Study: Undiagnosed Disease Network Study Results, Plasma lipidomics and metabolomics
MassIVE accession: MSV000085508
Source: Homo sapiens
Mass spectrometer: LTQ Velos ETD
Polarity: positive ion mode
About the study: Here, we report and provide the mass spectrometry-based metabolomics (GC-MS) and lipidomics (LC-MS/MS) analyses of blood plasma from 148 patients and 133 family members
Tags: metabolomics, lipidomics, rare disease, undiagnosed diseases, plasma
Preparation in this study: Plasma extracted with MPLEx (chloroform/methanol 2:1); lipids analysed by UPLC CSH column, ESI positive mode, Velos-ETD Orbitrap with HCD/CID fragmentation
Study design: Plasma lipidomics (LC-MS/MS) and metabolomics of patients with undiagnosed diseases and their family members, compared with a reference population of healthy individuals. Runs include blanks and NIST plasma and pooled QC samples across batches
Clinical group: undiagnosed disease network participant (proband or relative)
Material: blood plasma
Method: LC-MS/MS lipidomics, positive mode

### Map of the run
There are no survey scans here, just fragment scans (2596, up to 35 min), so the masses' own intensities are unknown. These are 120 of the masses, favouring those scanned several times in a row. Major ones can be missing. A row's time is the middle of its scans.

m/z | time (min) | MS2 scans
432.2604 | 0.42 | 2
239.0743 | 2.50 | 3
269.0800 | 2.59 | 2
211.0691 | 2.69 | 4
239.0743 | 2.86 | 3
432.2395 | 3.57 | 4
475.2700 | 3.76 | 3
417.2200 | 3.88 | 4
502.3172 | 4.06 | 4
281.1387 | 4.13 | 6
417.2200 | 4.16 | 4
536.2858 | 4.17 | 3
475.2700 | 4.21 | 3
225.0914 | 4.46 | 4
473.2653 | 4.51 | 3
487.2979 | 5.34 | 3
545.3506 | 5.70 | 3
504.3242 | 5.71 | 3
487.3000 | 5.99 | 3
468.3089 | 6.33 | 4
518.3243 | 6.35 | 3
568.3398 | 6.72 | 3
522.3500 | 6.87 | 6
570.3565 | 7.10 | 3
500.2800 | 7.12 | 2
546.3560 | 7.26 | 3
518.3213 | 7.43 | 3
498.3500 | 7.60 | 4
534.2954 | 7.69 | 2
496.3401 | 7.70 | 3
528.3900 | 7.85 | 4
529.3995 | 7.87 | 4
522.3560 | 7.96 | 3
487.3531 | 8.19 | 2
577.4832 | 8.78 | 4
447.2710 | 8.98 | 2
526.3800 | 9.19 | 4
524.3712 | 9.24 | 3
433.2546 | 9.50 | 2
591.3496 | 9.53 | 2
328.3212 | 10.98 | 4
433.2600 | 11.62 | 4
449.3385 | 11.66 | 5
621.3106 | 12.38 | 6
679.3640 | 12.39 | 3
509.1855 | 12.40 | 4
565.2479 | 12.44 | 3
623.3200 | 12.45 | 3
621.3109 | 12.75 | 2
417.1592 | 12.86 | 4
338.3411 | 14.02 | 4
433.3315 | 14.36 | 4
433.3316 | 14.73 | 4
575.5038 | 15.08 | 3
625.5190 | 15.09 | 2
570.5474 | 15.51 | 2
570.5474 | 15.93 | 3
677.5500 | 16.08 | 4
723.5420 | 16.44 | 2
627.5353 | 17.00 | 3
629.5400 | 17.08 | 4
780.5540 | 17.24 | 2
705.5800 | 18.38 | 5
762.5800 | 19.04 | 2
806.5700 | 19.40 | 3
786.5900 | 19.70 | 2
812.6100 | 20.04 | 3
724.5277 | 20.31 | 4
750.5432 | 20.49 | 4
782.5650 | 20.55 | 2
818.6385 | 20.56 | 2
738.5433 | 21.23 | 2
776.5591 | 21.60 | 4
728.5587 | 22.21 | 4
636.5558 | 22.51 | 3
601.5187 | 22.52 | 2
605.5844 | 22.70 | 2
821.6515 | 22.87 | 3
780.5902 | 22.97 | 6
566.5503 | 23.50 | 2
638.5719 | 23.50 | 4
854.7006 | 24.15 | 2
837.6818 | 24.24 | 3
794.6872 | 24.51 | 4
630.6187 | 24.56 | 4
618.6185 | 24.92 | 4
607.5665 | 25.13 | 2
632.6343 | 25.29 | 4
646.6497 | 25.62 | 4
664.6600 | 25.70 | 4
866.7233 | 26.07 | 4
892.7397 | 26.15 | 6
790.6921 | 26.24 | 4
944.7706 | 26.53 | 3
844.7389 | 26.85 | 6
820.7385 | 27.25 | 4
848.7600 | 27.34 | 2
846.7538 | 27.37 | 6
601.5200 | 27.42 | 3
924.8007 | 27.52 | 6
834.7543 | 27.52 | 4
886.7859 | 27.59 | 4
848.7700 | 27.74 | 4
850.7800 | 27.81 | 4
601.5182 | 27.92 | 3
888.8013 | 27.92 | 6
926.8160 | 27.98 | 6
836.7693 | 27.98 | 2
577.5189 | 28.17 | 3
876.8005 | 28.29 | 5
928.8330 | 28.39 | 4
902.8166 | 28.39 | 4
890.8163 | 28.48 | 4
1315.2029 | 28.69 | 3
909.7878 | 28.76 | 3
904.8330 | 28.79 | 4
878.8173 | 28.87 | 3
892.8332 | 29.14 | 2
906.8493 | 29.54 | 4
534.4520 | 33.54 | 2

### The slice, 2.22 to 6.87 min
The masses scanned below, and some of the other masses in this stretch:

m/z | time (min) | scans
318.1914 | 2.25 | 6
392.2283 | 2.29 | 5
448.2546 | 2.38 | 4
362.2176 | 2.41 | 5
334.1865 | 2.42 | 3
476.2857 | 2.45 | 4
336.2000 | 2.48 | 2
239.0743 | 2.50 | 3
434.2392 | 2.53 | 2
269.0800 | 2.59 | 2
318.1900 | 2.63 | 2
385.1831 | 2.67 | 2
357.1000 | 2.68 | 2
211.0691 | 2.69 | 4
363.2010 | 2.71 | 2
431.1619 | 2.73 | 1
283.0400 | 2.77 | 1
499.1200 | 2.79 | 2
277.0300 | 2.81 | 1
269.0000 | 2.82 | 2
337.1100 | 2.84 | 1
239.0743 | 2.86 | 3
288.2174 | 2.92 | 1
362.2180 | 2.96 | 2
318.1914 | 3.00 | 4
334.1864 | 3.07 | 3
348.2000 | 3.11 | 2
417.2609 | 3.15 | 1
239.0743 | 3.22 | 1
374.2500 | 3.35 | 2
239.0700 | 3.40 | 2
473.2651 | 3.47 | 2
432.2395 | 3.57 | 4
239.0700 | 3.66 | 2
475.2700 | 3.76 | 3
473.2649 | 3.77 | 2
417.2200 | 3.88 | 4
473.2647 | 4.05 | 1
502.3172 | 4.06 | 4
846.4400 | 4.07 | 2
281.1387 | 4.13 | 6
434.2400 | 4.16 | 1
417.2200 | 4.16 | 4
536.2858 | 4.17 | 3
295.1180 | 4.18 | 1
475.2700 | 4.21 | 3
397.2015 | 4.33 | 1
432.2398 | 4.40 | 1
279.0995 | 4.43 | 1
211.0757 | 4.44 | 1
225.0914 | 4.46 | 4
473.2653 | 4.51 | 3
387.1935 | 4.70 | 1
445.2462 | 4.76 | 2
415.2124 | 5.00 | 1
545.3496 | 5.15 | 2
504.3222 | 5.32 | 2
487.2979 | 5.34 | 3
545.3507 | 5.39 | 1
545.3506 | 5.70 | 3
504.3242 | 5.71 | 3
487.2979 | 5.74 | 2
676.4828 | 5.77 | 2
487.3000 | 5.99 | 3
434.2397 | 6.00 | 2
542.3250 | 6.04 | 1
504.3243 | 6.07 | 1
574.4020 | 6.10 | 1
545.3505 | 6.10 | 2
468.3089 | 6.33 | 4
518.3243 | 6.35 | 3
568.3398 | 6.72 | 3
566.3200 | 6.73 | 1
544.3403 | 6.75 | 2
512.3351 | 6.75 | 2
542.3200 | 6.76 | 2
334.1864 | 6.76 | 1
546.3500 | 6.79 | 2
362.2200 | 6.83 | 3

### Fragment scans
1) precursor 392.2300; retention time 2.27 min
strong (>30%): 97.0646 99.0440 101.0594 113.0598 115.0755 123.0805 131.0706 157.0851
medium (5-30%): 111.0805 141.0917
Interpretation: Best ion formula, uncertain: C18H34NO8+. (p = 0.64).
Peaks: 157.0851 = C8H13O3+; 141.0917 = C8H13O2+; 131.0706 = C6H11O3+; 123.0805 = C8H11O+; 115.0755 = C6H11O2+; 113.0598 = C6H9O2+; 111.0805 = C7H11O+; 101.0594 = C5H9O2+; 99.0440 = C5H7O2+; 97.0646 = C6H9O+

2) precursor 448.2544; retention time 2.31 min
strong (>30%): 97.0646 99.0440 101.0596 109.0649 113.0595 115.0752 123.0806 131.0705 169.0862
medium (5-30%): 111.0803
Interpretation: Best ion formula, uncertain: C21H38NO9+. (p = 0.59).
Peaks: 169.0862 = C9H13O3+; 131.0705 = C6H11O3+; 123.0806 = C8H11O+; 115.0752 = C6H11O2+; 113.0595 = C6H9O2+; 111.0803 = C7H11O+; 109.0649 = C7H9O+; 101.0596 = C5H9O2+; 99.0440 = C5H7O2+; 97.0646 = C6H9O+

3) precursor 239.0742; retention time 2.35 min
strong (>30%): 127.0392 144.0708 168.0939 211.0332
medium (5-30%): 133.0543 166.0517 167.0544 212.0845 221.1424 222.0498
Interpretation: Best ion formula, uncertain: C10H9F2N4O+. Much of the strong signal is not assigned to this ion.

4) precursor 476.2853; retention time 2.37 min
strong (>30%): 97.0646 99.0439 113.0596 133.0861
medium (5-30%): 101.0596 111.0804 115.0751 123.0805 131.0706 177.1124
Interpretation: Best ion formula, uncertain: C23H42NO9+. (p = 0.75).
Peaks: 177.1124 = C8H17O4+; 133.0861 = C6H13O3+; 131.0706 = C6H11O3+; 123.0805 = C8H11O+; 115.0751 = C6H11O2+; 113.0596 = C6H9O2+; 111.0804 = C7H11O+; 101.0596 = C5H9O2+; 99.0439 = C5H7O2+; 97.0646 = C6H9O+

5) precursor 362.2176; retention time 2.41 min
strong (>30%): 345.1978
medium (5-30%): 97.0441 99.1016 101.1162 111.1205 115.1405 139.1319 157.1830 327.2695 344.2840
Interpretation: Ion formula C17H32NO7+; adduct and structure open. This scan alone may not settle the call.

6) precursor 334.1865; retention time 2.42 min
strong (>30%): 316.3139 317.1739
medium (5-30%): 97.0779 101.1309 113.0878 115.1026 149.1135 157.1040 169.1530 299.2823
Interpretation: Not annotated.

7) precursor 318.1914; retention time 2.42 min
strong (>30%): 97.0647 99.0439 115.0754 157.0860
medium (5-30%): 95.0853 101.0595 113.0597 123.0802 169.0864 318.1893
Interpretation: Ion C15H28NO6+, likely [M+NH4]+ of C15H24O6; structure open. (p = 0.87).
Peaks: 318.1893 = precursor; 169.0864 = C9H13O3+; 157.0860 = C8H13O3+; 123.0802 = C8H11O+; 115.0754 = C6H11O2+; 113.0597 = C6H9O2+; 101.0595 = C5H9O2+; 99.0439 = C5H7O2+; 97.0647 = C6H9O+; 95.0853 = C7H11+
Possible structures for C15H24O6 [M+NH4]+ (probability): CC=COC1C(C2COC(C)(C)O2)OC2OC(C)(C)OC21: 0.11; not listed: 0.89

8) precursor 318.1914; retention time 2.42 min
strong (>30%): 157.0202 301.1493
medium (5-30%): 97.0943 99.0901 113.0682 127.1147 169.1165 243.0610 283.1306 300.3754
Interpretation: Ion formula C15H28NO6+; adduct and structure open. This scan alone may not settle the call.

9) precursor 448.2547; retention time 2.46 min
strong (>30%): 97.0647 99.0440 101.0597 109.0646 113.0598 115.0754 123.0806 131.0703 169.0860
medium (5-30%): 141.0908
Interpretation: Best ion formula, uncertain: C21H38NO9+. (p = 0.59).
Peaks: 169.0860 = C9H13O3+; 141.0908 = C8H13O2+; 131.0703 = C6H11O3+; 123.0806 = C8H11O+; 115.0754 = C6H11O2+; 113.0598 = C6H9O2+; 109.0646 = C7H9O+; 101.0597 = C5H9O2+; 99.0440 = C5H7O2+; 97.0647 = C6H9O+

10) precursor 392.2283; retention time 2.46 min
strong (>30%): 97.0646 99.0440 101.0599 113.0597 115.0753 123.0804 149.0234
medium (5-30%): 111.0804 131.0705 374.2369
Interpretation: Best ion formula, uncertain: C18H34NO8+. (p = 0.64).
Peaks: 149.0234 = C8H5O3+; 131.0705 = C6H11O3+; 123.0804 = C8H11O+; 115.0753 = C6H11O2+; 113.0597 = C6H9O2+; 111.0804 = C7H11O+; 101.0599 = C5H9O2+; 99.0440 = C5H7O2+; 97.0646 = C6H9O+

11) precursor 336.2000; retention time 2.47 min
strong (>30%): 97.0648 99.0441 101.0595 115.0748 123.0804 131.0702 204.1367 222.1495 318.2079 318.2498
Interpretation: Best ion formula, uncertain: C15H30NO7+. Another ion of the same compound would help confirm this. (p = 0.56).
Peaks: 222.1495 = C13H20NO2+; 131.0702 = C6H11O3+; 123.0804 = C8H11O+; 115.0748 = C6H11O2+; 101.0595 = C5H9O2+; 99.0441 = C5H7O2+; 97.0648 = C6H9O+

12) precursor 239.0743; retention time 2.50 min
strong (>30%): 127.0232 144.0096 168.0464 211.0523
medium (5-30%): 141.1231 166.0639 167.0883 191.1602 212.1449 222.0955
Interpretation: Best ion formula, uncertain: C10H9F2N4O+. This scan alone may not settle the call. Much of the strong signal is not assigned to this ion.

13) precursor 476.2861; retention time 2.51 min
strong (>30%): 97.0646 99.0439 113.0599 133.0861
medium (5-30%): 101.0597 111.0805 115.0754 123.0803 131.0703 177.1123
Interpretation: Best ion formula, uncertain: C23H42NO9+. (p = 0.75).
Peaks: 177.1123 = C8H17O4+; 133.0861 = C6H13O3+; 131.0703 = C6H11O3+; 123.0803 = C8H11O+; 115.0754 = C6H11O2+; 113.0599 = C6H9O2+; 111.0805 = C7H11O+; 101.0597 = C5H9O2+; 99.0439 = C5H7O2+; 97.0646 = C6H9O+

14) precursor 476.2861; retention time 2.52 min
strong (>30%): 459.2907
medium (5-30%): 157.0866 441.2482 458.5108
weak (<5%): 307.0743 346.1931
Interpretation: Best ion formula, uncertain: C23H42NO9+. This scan alone may not settle the call. Much of the strong signal is not assigned to this ion.

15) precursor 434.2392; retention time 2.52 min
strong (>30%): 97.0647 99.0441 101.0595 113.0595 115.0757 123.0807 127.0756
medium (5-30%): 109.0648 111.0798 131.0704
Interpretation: Best ion formula, uncertain: C20H36NO9+. (p = 0.71).
Peaks: 131.0704 = C6H11O3+; 127.0756 = C7H11O2+; 123.0807 = C8H11O+; 115.0757 = C6H11O2+; 113.0595 = C6H9O2+; 111.0798 = C7H11O+; 109.0648 = C7H9O+; 101.0595 = C5H9O2+; 99.0441 = C5H7O2+; 97.0647 = C6H9O+

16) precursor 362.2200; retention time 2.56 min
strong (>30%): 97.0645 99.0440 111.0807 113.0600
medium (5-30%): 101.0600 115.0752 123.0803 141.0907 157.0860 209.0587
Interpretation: Small ions: 157.0860 C8H13O3+, 113.0600 C6H9O2+, 111.0807 C7H11O+, 101.0600 C5H9O2+.

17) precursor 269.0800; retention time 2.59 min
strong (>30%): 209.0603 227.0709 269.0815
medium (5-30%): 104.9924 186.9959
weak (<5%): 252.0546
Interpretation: Best ion formula, uncertain: C16H13O4+. (p = 0.55).
Peaks: 269.0815 = precursor; 227.0709 = C14H11O3+ (loss of C2H2O); 209.0603 = C14H9O2+ (loss of C2H4O2)

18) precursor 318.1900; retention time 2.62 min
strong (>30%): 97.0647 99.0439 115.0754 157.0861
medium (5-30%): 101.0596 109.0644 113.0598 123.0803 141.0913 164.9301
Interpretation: Ion C15H28NO6+, likely [M+NH4]+ of C15H24O6; structure open. (p = 0.86).
Peaks: 157.0861 = C8H13O3+; 141.0913 = C8H13O2+; 123.0803 = C8H11O+; 115.0754 = C6H11O2+; 113.0598 = C6H9O2+; 109.0644 = C7H9O+; 101.0596 = C5H9O2+; 99.0439 = C5H7O2+; 97.0647 = C6H9O+
Possible structures for C15H24O6 [M+NH4]+ (probability): CC=COC1C(C2COC(C)(C)O2)OC2OC(C)(C)OC21: 0.11; not listed: 0.89

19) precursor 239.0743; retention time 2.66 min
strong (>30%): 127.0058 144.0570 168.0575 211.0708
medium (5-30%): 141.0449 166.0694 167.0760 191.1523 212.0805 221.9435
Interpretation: [M+H]+ of C10H8F2N4O, probably Rufinamide, NC(=O)c1cn(Cc2c(F)cccc2F)nn1. (p = 0.78).
Peaks: 168.0575 = C7H7FN3O+ (loss of C3H2FN); 144.0570 = C5H7FN3O+ (loss of C5H2FN); 141.0449 = C9H5N2+ (loss of CH4F2N2O)
Possible structures for C10H8F2N4O [M+H]+ (probability): Rufinamide, NC(=O)c1cn(Cc2c(F)cccc2F)nn1: 0.78; not listed: 0.22

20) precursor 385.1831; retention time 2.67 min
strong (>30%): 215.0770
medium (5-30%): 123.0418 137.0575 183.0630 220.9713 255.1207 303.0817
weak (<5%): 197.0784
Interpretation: Best ion formula, uncertain: C17H30NaO8+. Another ion of the same compound would help confirm this. (p = 0.67).
Peaks: 255.1207 = C11H20NaO5+; 215.0770 = C6H15O8+; 197.0784 = C8H14NaO4+; 183.0630 = C7H12NaO4+; 137.0575 = C6H10NaO2+; 123.0418 = C5H8NaO2+

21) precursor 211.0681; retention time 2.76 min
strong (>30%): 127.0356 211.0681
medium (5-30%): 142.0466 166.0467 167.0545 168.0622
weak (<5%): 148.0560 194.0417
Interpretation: Ion C10H9F2N2O+, likely [M+H]+ of C10H8F2N2O; structure open. (p = 0.70).
Peaks: 211.0681 = precursor; 194.0417 = C10H6F2NO+ (loss of NH3); 168.0622 = C9H8F2N+ (loss of HNCO); 167.0545 = C9H7F2N+•; 166.0467 = C9H6F2N+ (loss of CH3NO); 142.0466 = C7H6F2N+ (loss of C3H3NO); 127.0356 = C7H5F2+ (loss of C3H4N2O)

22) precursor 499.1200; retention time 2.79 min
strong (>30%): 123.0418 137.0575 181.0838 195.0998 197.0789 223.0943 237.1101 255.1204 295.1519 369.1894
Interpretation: [2M+Na]+ of C10H8F2N4O, probably Rufinamide, NC(=O)c1cn(Cc2c(F)cccc2F)nn1. Another ion of the same compound would help confirm this. (p = 0.76)

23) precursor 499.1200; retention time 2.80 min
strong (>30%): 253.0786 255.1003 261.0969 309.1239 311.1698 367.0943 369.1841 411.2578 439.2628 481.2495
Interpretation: Best ion formula, uncertain: C20H16F4N8NaO2+. Another ion of the same compound would help confirm this.

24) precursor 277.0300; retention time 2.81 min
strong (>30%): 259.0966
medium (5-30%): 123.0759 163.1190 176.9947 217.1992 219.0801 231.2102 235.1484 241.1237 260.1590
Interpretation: Ion formula C10H8F2KN4O+; adduct and structure open. Another ion of the same compound would help confirm this.

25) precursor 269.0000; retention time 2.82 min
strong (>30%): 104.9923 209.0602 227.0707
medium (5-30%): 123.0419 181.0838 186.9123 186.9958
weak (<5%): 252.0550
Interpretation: Likely salt cluster ion: C6H9O6Na4+. This scan alone may not settle the call. (p = 0.91)

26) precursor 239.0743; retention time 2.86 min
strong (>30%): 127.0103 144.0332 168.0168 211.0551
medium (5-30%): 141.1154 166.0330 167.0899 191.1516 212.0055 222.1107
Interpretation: [M+H]+ of C10H8F2N4O, probably Rufinamide, NC(=O)c1cn(Cc2c(F)cccc2F)nn1. (p = 0.85). Class: Carboxylic acids and derivatives. This scan alone may not settle the call.
Peaks: 211.0551 = C9H7F2N3O+•; 166.0330 = C8H4F2N2+•; 127.0103 = C5HF2N2+
Possible structures for C10H8F2N4O [M+H]+ (probability): Rufinamide, NC(=O)c1cn(Cc2c(F)cccc2F)nn1: 0.85; not listed: 0.15

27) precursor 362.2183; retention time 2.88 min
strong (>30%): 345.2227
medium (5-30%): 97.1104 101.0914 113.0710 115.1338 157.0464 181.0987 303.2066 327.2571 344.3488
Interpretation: Best ion formula, uncertain: C17H32NO7+. This scan alone may not settle the call.

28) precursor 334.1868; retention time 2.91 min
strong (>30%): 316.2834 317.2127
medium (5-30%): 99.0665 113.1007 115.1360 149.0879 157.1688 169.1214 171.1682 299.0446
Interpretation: Ion formula C15H28NO7+; adduct and structure open. This scan alone may not settle the call.

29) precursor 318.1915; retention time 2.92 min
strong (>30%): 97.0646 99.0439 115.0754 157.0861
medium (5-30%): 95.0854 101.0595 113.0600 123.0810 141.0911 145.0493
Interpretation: Ion C15H28NO6+, likely [M+NH4]+ of C15H24O6; structure open. (p = 0.88).
Peaks: 157.0861 = C8H13O3+; 145.0493 = C6H9O4+; 141.0911 = C8H13O2+; 123.0810 = C8H11O+; 115.0754 = C6H11O2+; 113.0600 = C6H9O2+; 101.0595 = C5H9O2+; 99.0439 = C5H7O2+; 97.0646 = C6H9O+; 95.0854 = C7H11+
Possible structures for C15H24O6 [M+NH4]+ (probability): CC=COC1C(C2COC(C)(C)O2)OC2OC(C)(C)OC21: 0.11; not listed: 0.89

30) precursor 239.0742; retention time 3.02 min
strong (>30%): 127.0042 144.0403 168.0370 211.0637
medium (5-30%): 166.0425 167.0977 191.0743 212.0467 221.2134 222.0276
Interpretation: Ion formula C10H9F2N4O+; adduct and structure open. This scan alone may not settle the call.

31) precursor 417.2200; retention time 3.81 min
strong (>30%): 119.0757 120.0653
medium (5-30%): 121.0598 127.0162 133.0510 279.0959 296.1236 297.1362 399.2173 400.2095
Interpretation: Small ions: 133.0510 C6H5N4+, 120.0653 C4H10NO3+.

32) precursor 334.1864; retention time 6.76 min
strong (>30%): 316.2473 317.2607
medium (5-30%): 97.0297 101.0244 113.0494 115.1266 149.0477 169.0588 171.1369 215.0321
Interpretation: Best ion formula, uncertain: C15H28NO7+. This scan alone may not settle the call.

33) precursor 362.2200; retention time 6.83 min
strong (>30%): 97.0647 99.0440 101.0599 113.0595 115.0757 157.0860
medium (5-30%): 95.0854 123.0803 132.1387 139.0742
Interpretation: Small ions: 157.0860 C8H13O3+, 132.1387 C7H18NO+, 115.0757 C6H11O2+, 101.0599 C5H9O2+, 97.0647 C6H9O+, 95.0854 C7H11+.

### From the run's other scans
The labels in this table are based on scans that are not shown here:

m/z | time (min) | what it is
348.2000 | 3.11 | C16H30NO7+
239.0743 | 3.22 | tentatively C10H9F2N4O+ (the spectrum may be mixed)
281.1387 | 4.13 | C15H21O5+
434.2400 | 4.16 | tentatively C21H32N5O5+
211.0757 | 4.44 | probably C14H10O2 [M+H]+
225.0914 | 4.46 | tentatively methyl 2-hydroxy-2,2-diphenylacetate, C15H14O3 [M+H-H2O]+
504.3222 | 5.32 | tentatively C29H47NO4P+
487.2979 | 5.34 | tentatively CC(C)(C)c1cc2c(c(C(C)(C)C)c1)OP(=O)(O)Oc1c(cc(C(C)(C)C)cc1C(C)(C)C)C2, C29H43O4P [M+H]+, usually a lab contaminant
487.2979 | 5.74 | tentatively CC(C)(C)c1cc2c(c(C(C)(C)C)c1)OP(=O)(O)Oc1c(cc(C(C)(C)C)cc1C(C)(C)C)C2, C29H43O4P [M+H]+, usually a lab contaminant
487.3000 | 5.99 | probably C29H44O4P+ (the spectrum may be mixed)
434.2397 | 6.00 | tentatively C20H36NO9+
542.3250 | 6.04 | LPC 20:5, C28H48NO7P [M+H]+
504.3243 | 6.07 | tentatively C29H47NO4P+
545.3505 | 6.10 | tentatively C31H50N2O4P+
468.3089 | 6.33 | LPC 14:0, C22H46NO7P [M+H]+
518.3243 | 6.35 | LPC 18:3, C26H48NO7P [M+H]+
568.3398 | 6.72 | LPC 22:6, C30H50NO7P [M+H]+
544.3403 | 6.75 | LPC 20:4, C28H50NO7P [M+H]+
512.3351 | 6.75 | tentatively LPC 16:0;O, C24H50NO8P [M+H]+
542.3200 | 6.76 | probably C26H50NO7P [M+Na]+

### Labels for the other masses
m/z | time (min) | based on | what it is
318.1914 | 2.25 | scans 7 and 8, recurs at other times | probably C15H24O6 [M+NH4]+ (perhaps background, or a peak's tail)
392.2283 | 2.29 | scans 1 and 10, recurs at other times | tentatively C18H34NO8+ (perhaps background, or a peak's tail)
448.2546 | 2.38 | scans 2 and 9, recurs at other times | tentatively C21H38NO9+ (perhaps background, or a peak's tail)
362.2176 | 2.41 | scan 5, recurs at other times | probably C17H32NO7+ (perhaps background, or a peak's tail)
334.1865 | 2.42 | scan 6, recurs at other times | unknown (perhaps background, or a peak's tail)
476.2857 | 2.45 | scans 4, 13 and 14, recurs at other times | tentatively C23H42NO9+ (perhaps background, or a peak's tail)
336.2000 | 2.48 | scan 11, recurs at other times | tentatively C15H30NO7+ (perhaps background, or a peak's tail)
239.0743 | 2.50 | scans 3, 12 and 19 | likely Rufinamide, C10H8F2N4O [M+H]+
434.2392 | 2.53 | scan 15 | tentatively C20H36NO9+
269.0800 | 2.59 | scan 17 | tentatively C16H13O4+
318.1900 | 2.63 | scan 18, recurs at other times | probably C15H24O6 [M+NH4]+ (perhaps background, or a peak's tail)
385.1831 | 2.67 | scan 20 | tentatively C17H30NaO8+
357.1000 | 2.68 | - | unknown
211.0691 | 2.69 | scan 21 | probably C10H8F2N2O [M+H]+
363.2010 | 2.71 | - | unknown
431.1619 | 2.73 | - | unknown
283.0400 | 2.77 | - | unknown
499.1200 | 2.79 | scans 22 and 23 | likely Rufinamide, C10H8F2N4O [2M+Na]+
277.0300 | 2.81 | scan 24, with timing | probably [M+K]+ of the molecule that gives 239.0743 (likely Rufinamide)
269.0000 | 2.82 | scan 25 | probably a salt cluster ion
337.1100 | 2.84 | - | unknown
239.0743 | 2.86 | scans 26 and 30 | likely Rufinamide, C10H8F2N4O [M+H]+
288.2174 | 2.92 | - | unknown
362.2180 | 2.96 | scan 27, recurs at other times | tentatively C17H32NO7+ (perhaps background, or a peak's tail)
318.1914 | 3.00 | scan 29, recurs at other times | probably C15H24O6 [M+NH4]+ (perhaps background, or a peak's tail)
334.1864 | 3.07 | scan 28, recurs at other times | probably C15H28NO7+ (perhaps background, or a peak's tail)
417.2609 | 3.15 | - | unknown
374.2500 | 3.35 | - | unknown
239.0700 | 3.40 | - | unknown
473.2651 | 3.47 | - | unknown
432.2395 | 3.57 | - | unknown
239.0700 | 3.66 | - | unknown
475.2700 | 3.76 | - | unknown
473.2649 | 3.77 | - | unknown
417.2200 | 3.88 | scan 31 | unknown
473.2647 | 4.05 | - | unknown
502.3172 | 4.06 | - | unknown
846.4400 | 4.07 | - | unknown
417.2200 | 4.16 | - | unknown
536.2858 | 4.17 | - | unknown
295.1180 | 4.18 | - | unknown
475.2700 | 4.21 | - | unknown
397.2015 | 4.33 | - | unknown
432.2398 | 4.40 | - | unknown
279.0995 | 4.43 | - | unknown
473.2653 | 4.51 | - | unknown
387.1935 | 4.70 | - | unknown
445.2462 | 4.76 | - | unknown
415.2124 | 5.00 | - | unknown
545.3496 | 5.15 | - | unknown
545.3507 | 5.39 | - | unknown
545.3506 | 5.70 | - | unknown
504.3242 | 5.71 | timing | probably [M+NH4]+ of the molecule that gives 487.2979 (C29H43O4P), usually a lab contaminant
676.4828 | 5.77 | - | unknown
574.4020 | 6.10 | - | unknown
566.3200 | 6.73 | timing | probably [M+Na]+ of the molecule that gives 544.3403 (LPC 20:4)
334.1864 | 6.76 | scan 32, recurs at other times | tentatively C15H28NO7+ (perhaps background, or a peak's tail)
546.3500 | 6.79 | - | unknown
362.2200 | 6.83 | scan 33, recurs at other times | unknown (perhaps background, or a peak's tail)

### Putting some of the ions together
- At 2.86 min, 2 masses probably come from one molecule, likely Rufinamide (C10H8F2N4O): 239.0743 [M+H]+ and 277.0300 [M+K]+.
- At 5.74 min, 2 masses probably come from one molecule, tentatively CC(C)(C)c1cc2c(c(C(C)(C)C)c1)OP(=O)(O)Oc1c(cc(C(C)(C)C)cc1C(C)(C)C)C2 (C29H43O4P), usually a lab contaminant: 487.2979 [M+H]+ and 504.3242 [M+NH4]+.
- At 6.75 min, 2 masses probably come from one molecule, LPC 20:4 (C28H50NO7P): 544.3403 [M+H]+ and 566.3200 [M+Na]+.